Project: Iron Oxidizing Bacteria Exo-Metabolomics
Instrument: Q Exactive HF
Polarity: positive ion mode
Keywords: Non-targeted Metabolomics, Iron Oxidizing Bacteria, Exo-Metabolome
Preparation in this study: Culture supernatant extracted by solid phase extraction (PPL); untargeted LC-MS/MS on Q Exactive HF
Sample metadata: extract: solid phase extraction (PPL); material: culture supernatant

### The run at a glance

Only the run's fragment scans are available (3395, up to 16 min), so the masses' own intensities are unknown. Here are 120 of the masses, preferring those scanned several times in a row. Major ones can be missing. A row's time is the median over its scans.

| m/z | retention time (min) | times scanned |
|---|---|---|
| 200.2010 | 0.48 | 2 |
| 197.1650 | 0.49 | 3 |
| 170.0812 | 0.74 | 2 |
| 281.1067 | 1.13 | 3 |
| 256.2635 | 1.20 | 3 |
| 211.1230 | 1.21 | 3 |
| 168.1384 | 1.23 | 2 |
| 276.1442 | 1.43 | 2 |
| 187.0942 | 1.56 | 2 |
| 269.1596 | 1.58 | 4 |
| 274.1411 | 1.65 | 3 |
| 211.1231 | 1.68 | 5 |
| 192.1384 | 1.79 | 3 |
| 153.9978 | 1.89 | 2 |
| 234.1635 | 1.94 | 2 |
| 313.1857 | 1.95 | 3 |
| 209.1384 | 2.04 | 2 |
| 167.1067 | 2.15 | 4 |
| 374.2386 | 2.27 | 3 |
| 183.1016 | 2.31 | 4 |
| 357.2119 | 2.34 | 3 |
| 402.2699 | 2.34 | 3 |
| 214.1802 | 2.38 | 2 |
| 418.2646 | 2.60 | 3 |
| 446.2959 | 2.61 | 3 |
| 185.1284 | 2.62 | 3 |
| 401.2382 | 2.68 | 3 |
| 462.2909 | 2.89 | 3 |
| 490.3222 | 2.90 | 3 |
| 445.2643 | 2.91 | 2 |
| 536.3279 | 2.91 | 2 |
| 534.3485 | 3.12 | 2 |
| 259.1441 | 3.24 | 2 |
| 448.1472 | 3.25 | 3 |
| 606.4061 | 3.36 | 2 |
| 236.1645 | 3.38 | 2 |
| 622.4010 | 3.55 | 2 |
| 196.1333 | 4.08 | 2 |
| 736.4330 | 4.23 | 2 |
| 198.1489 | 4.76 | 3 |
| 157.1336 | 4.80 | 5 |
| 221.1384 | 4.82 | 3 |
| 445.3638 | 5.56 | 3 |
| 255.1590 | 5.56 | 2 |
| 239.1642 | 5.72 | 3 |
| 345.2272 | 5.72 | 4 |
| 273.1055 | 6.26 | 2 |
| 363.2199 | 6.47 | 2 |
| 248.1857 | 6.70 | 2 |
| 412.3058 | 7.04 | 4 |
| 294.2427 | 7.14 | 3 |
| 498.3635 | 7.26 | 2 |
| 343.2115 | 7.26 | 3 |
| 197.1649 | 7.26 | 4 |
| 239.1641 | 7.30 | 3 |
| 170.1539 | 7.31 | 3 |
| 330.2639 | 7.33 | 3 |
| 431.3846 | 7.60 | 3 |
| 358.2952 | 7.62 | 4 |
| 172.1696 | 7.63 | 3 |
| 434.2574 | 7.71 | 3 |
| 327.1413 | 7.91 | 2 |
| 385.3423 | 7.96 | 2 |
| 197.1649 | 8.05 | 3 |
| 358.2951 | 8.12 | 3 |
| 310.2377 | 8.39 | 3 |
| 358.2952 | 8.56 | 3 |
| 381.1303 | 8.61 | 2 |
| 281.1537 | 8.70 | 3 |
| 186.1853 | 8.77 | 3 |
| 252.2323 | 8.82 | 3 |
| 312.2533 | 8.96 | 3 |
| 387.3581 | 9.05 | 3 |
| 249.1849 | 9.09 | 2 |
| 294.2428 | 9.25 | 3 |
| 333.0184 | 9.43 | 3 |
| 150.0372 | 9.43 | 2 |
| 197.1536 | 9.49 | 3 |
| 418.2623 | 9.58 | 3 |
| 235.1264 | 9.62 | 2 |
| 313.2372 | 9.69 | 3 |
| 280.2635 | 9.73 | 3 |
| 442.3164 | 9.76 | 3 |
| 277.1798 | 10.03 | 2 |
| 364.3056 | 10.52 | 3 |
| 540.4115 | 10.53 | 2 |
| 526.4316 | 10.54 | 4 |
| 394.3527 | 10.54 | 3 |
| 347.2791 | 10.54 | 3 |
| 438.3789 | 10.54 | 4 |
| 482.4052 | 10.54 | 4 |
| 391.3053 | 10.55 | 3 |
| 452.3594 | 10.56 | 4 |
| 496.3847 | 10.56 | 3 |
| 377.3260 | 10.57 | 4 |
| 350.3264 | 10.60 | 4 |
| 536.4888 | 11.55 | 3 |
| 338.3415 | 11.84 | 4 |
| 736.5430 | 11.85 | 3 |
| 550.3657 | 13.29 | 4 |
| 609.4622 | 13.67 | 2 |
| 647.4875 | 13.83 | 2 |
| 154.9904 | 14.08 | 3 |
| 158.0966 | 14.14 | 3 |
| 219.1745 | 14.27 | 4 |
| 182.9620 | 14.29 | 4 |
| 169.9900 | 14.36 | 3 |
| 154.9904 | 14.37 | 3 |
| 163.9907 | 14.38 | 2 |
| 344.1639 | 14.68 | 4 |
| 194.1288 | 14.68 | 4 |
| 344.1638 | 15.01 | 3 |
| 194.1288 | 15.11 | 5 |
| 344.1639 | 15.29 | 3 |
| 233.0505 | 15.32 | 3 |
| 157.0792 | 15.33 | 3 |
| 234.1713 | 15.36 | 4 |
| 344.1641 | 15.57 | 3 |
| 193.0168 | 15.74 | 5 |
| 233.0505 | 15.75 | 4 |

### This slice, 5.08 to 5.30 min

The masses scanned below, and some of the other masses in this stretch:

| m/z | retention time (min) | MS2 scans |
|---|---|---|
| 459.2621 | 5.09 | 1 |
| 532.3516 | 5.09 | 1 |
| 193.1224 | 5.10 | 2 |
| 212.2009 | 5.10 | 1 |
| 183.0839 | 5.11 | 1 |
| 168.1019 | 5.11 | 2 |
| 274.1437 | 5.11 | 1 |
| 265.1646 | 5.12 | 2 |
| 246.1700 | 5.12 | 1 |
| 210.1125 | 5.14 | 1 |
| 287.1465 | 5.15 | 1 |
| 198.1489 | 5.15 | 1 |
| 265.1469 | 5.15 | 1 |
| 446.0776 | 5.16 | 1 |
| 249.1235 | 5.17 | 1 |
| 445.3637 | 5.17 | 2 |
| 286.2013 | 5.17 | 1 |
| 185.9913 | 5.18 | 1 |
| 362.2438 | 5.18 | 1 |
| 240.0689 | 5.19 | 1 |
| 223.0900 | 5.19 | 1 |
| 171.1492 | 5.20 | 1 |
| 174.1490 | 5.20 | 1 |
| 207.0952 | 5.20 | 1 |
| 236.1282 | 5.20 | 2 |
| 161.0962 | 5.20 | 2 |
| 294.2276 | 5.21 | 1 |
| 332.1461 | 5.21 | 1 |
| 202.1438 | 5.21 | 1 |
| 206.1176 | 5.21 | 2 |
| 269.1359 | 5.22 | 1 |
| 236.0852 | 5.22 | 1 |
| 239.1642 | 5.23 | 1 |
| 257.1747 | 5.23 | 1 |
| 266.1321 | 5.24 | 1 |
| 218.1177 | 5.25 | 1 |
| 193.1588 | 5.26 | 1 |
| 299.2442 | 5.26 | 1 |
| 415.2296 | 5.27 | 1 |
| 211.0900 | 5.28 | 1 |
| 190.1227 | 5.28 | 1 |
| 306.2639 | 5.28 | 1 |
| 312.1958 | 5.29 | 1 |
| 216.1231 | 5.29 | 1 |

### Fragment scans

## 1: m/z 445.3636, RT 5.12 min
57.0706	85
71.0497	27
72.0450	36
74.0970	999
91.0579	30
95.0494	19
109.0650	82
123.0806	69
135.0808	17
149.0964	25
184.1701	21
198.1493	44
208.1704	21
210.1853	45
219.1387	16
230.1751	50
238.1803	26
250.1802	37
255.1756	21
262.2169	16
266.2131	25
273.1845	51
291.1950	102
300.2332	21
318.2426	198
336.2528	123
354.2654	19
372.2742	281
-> By mass alone: 123.0806 C8H11O+, 109.0650 C7H9O+, 74.0970 C4H12N+. Formula candidates: C24H49N2O5+, score 0.33. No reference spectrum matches.

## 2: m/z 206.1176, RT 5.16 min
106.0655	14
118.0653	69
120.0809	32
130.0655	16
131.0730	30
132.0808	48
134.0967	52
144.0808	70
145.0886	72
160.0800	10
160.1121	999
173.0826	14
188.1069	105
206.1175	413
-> C12H16NO2+; most likely C12H15NO2 as [M+H]+. No structure assigned. Estimated probability 0.95.
Peaks: 118.0653 = C8H8N+ (C4H8O2 lost); 132.0808 = C9H10N+ (C3H6O2 lost); 134.0967 = C9H12N+ (C3H4O2 lost); 144.0808 = C10H10N+ (C2H6O2 lost); 160.1121 = C11H14N+ (CH2O2 lost); 188.1069 = C12H14NO+ (H2O lost); 206.1175 = C12H16NO2+ (precursor)

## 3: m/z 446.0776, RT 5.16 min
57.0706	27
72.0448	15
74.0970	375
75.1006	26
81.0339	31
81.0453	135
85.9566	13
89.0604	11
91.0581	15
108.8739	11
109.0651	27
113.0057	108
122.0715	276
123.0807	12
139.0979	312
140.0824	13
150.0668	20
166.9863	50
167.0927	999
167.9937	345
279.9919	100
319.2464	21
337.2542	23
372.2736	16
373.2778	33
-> By mass alone: 167.0927 C7H11N4O+, 139.0979 C6H11N4+, 122.0715 C6H8N3+, 81.0453 C4H5N2+, 74.0970 C4H12N+. Formula: undetermined. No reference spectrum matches.

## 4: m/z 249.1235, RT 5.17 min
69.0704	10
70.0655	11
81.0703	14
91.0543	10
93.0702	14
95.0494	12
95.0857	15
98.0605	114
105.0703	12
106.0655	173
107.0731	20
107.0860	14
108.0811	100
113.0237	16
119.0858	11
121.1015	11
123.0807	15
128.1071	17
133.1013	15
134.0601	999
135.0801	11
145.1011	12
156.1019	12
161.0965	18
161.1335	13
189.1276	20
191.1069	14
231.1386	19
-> C13H17N2O3+; most likely C13H16N2O3 as [M+H]+. No structure assigned. Estimated probability 0.83.
Peaks: 98.0605 = C5H8NO+; 106.0655 = C7H8N+; 108.0811 = C7H10N+; 134.0601 = C8H8NO+

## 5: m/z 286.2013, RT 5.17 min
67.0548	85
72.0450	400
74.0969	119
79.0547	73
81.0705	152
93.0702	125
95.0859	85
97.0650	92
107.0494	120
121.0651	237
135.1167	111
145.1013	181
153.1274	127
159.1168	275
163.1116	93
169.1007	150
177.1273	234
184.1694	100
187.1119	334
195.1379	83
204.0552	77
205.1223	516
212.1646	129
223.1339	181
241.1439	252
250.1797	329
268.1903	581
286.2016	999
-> Ion formula C15H28NO4+; adduct and structure open. Estimated probability 1.00.
Peaks: 67.0548 = C5H7+; 72.0450 = C3H6NO+; 74.0969 = C4H12N+; 79.0547 = C6H7+; 81.0705 = C6H9+; 93.0702 = C7H9+; 95.0859 = C7H11+; 97.0650 = C6H9O+; 107.0494 = C7H7O+; 121.0651 = C8H9O+; 135.1167 = C10H15+; 145.1013 = C11H13+; 153.1274 = C10H17O+; 159.1168 = C12H15+; 169.1007 = C13H13+; 177.1273 = C12H17O+; 184.1694 = C11H22NO+; 187.1119 = C13H15O+; 195.1379 = C12H19O2+ (C3H9NO2 lost); 205.1223 = C13H17O2+; 212.1646 = C12H22NO2+ (C3H6O2 lost); 223.1339 = C13H19O3+; 241.1439 = C13H21O4+ (C2H7N lost); 286.2016 = C15H28NO4+ (precursor)

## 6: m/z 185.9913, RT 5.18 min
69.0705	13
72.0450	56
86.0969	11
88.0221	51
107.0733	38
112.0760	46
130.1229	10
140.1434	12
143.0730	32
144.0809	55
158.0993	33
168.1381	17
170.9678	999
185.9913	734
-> C7H9BrN+; most likely C7H8BrN as [M+H]+. No structure assigned. Estimated probability 0.86.
Peaks: 170.9678 = C6H6BrN+•; 185.9913 = C7H9BrN+ (precursor)
Ranked candidates for C7H8BrN [M+H]+: 4-bromo-N-methylaniline, CNc1ccc(Br)cc1: 0.10; not listed: 0.90

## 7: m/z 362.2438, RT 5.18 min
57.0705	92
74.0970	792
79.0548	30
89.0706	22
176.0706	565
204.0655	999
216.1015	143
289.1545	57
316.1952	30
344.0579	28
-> By mass alone: 74.0970 C4H12N+, 57.0705 C4H9+. Formula: undetermined. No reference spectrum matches.

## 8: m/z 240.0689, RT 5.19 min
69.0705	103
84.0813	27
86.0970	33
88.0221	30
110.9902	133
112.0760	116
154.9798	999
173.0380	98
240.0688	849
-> [M+H]+ of C11H13NO3S; best candidate, uncertain: 5-(piperidine-1-carbonyl)thiophene-2-carboxylic acid, O=C(O)c1ccc(C(=O)N2CCCCC2)s1. Estimated probability 0.50. Class: Thiophenes.
Peaks: 69.0705 = C5H9+; 110.9902 = C5H3OS+; 112.0760 = C6H10NO+; 240.0688 = C11H14NO3S+ (precursor)
Ranked candidates for C11H13NO3S [M+H]+: 5-(piperidine-1-carbonyl)thiophene-2-carboxylic acid, O=C(O)c1ccc(C(=O)N2CCCCC2)s1: 0.50; not listed: 0.50

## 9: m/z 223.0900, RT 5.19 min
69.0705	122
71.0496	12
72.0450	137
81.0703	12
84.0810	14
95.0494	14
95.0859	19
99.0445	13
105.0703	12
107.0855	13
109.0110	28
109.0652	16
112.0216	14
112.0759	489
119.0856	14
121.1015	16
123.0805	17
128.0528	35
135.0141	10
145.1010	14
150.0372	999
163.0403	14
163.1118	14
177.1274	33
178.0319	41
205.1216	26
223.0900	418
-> Ion formula C11H15N2OS+; adduct and structure open. Estimated probability 0.91.
Peaks: 69.0705 = C5H9+; 72.0450 = C3H6NO+; 112.0759 = C6H10NO+; 150.0372 = C8H8NS+ (C3H7NO lost); 178.0319 = C9H8NOS+ (C2H7N lost); 223.0900 = C11H15N2OS+ (precursor)

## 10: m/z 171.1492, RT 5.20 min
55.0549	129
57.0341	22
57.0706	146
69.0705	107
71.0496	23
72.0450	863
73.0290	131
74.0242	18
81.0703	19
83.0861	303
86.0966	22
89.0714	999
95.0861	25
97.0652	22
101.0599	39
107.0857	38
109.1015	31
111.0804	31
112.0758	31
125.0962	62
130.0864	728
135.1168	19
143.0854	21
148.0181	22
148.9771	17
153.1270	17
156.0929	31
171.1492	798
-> C9H19N2O+; most likely C9H18N2O as [M+H]+. No structure assigned. Estimated probability 0.87.
Peaks: 55.0549 = C4H7+; 57.0706 = C4H9+; 69.0705 = C5H9+; 72.0450 = C3H6NO+ (C6H13N lost); 83.0861 = C6H11+ (C3H8N2O lost); 89.0714 = C3H9N2O+ (C6H10 lost); 125.0962 = C8H13O+ (CH6N2 lost); 171.1492 = C9H19N2O+ (precursor)
Ranked candidates for C9H18N2O [M+H]+: 3-Cyclohexyl-1,1-dimethylurea, CN(C)C(=O)NC1CCCCC1: 0.47; not listed: 0.53

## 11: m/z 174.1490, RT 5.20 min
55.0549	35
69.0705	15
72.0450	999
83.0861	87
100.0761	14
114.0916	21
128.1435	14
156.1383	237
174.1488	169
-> C9H20NO2+; most likely C9H19NO2 as [M+H]+. No structure assigned. Estimated probability 0.97.
Peaks: 72.0450 = C3H6NO+; 83.0861 = C6H11+ (C3H9NO2 lost); 156.1383 = C9H18NO+ (H2O lost); 174.1488 = C9H20NO2+ (precursor)

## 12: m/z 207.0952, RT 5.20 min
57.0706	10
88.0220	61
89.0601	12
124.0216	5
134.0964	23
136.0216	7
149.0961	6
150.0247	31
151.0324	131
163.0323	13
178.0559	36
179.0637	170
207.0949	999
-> [M+H]+ of C11H14N2S; best candidate, uncertain: N,N-diethyl-1,3-benzothiazol-2-amine, CCN(CC)c1nc2ccccc2s1. Estimated probability 0.61. Class: Benzothiazoles.
Peaks: 57.0706 = C4H9+; 88.0220 = C3H6NS+; 134.0964 = C9H12N+ (C2H3NS lost); 136.0216 = C7H6NS+ (C4H9N lost); 150.0247 = C7H6N2S+•; 151.0324 = C7H7N2S+ (C4H8 lost); 163.0323 = C8H7N2S+ (C3H8 lost); 178.0559 = C9H10N2S+•; 179.0637 = C9H11N2S+ (C2H4 lost); 207.0949 = C11H15N2S+ (precursor)
Ranked candidates for C11H14N2S [M+H]+: N,N-diethyl-1,3-benzothiazol-2-amine, CCN(CC)c1nc2ccccc2s1: 0.61; not listed: 0.39

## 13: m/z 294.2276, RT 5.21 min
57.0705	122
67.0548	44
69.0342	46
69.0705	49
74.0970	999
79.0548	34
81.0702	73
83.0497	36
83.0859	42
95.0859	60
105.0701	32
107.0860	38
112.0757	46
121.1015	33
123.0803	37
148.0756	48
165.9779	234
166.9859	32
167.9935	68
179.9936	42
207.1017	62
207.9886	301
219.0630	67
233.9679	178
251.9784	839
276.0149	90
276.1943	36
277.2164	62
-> By mass alone: 81.0702 C6H9+, 74.0970 C4H12N+. Formula: undetermined. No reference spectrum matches.

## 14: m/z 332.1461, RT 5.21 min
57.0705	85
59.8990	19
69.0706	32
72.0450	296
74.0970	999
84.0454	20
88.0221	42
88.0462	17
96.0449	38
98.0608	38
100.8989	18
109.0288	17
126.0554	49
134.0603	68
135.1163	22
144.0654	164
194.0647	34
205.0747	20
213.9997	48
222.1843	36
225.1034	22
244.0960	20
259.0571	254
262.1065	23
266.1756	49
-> By mass alone: 74.0970 C4H12N+, 72.0450 C3H6NO+, 57.0705 C4H9+. Formula candidates: C14H26N3O2S2+, score 0.33. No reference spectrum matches.

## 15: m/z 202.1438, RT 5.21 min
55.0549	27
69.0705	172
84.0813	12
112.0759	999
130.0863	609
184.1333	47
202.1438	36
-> Ion formula C10H20NO3+; adduct and structure open. Estimated probability 1.00.
Peaks: 69.0705 = C5H9+; 112.0759 = C6H10NO+ (C4H10O2 lost); 130.0863 = C6H12NO2+ (C4H8O lost); 184.1333 = C10H18NO2+ (H2O lost); 202.1438 = C10H20NO3+ (precursor)

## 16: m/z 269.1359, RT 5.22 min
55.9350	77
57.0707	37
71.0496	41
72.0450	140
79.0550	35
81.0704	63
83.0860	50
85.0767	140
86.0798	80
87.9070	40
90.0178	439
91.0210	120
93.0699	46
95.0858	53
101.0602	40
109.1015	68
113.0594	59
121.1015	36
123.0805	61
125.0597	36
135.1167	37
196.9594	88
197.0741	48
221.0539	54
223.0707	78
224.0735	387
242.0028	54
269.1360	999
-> Best ion formula, uncertain: C12H22NaO5+. The call may need more than this one scan. Much of the strong signal is not assigned to this ion.

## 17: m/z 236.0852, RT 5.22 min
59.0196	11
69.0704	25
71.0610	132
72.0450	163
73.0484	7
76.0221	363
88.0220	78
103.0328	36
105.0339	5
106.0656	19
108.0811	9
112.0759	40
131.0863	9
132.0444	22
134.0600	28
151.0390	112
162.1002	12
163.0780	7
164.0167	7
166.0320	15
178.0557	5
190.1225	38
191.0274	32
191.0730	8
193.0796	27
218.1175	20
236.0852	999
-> C11H14N3OS+; most likely C11H13N3OS as [M+H]+. No structure assigned. Estimated probability 0.86. Class: Benzene and substituted derivatives.
Peaks: 69.0704 = C5H9+; 71.0610 = C3H7N2+; 72.0450 = C3H6NO+; 76.0221 = C2H6NS+; 88.0220 = C3H6NS+; 103.0328 = C3H7N2S+; 106.0656 = C7H8N+; 112.0759 = C6H10NO+; 132.0444 = C8H6NO+; 134.0600 = C8H8NO+; 166.0320 = C8H8NOS+ (C3H6N2 lost); 191.0274 = C9H7N2OS+ (C2H7N lost); 193.0796 = C10H13N2S+ (HNCO lost); 236.0852 = C11H14N3OS+ (precursor)

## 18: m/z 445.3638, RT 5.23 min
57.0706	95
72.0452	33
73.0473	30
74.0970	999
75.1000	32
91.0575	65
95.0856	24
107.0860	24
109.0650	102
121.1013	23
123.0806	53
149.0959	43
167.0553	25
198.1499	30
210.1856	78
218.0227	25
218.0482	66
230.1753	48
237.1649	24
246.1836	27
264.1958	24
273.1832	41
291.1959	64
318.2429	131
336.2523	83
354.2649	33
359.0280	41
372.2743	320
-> By mass alone: 123.0806 C8H11O+, 109.0650 C7H9O+, 74.0970 C4H12N+. Formula: undetermined. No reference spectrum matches.

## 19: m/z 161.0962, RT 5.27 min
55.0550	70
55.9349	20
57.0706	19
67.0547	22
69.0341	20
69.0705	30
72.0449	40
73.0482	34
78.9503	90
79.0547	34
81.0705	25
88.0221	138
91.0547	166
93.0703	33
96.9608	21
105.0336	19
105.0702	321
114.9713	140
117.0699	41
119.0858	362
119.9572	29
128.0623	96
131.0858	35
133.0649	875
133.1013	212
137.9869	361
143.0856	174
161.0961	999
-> Ion formula C11H13O+; adduct and structure open. Estimated probability 1.00.
Peaks: 55.0550 = C4H7+; 91.0547 = C7H7+ (C4H6O lost); 105.0702 = C8H9+ (C3H4O lost); 117.0699 = C9H9+ (C2H4O lost); 119.0858 = C9H11+ (C2H2O lost); 128.0623 = C10H8+•; 133.0649 = C9H9O+ (C2H4 lost); 133.1013 = C10H13+ (CO lost); 143.0856 = C11H11+ (H2O lost); 161.0961 = C11H13O+ (precursor)
Ranked candidates for C11H14O2 [M+H-H2O]+: 3-(4-ethylphenyl)propanoic Acid, CCc1ccc(CCC(=O)O)cc1: 0.05; Ethyl 3-phenylpropionate, CCOC(=O)CCc1ccccc1: 0.05; not listed: 0.90

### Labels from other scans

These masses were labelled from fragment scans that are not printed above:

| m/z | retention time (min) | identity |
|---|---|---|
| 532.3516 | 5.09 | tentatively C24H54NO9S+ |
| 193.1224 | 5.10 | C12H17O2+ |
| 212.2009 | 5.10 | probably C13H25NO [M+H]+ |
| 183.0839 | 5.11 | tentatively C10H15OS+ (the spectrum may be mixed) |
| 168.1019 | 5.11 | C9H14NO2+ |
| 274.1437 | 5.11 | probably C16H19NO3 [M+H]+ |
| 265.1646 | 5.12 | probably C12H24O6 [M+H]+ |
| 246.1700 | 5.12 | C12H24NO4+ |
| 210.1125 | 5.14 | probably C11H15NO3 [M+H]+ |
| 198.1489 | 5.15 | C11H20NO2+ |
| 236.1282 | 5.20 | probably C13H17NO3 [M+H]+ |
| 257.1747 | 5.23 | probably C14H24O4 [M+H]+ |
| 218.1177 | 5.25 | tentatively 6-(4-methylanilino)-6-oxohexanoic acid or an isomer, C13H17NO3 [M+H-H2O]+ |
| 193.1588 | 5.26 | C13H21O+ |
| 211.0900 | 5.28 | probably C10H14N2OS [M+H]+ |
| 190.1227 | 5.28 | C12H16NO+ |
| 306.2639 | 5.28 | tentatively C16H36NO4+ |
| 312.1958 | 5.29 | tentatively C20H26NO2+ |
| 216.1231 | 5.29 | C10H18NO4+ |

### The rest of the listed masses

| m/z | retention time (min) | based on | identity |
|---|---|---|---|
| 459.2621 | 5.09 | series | probably a PEG-type polymer or detergent, in a series with steps of C2H4O |
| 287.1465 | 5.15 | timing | probably [M+Na]+ of the molecule that gives 265.1646 (C12H24O6) |
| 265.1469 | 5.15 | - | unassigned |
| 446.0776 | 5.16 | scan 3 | unassigned |
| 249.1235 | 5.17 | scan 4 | probably C13H16N2O3 [M+H]+ |
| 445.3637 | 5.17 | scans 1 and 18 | unassigned |
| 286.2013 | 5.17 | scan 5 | C15H28NO4+ |
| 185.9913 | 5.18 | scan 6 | probably C7H8BrN [M+H]+ |
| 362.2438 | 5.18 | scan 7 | unassigned |
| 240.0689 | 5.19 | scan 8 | tentatively 5-(piperidine-1-carbonyl)thiophene-2-carboxylic acid, C11H13NO3S [M+H]+ |
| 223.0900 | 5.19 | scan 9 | C11H15N2OS+ |
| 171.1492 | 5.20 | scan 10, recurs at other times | probably C9H18N2O [M+H]+ (perhaps background, or a peak's tail) |
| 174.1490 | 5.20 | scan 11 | probably C9H19NO2 [M+H]+ |
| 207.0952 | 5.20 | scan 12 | tentatively N,N-diethyl-1,3-benzothiazol-2-amine, C11H14N2S [M+H]+, usually a lab contaminant |
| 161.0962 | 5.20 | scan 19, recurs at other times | C11H13O+ (perhaps background, or a peak's tail) |
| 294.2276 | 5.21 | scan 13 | unassigned |
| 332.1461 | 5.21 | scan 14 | unassigned |
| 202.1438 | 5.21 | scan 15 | C10H20NO3+ |
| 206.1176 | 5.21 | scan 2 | probably C12H15NO2 [M+H]+ |
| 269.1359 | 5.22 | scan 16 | tentatively C12H22NaO5+ (the spectrum may be mixed) |
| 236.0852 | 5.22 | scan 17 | probably C11H13N3OS [M+H]+ |
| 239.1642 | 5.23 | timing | probably [M+H-H2O]+ of the molecule that gives 257.1747 (C14H24O4) |
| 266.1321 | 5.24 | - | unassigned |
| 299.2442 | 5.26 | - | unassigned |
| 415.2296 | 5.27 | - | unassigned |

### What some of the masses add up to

- At 5.12 min, 2 masses probably come from one molecule, C12H24O6: 265.1646 [M+H]+ and 287.1465 [M+Na]+.
- At 5.23 min, 2 masses probably come from one molecule, C14H24O4: 257.1747 [M+H]+ and 239.1642 [M+H-H2O]+.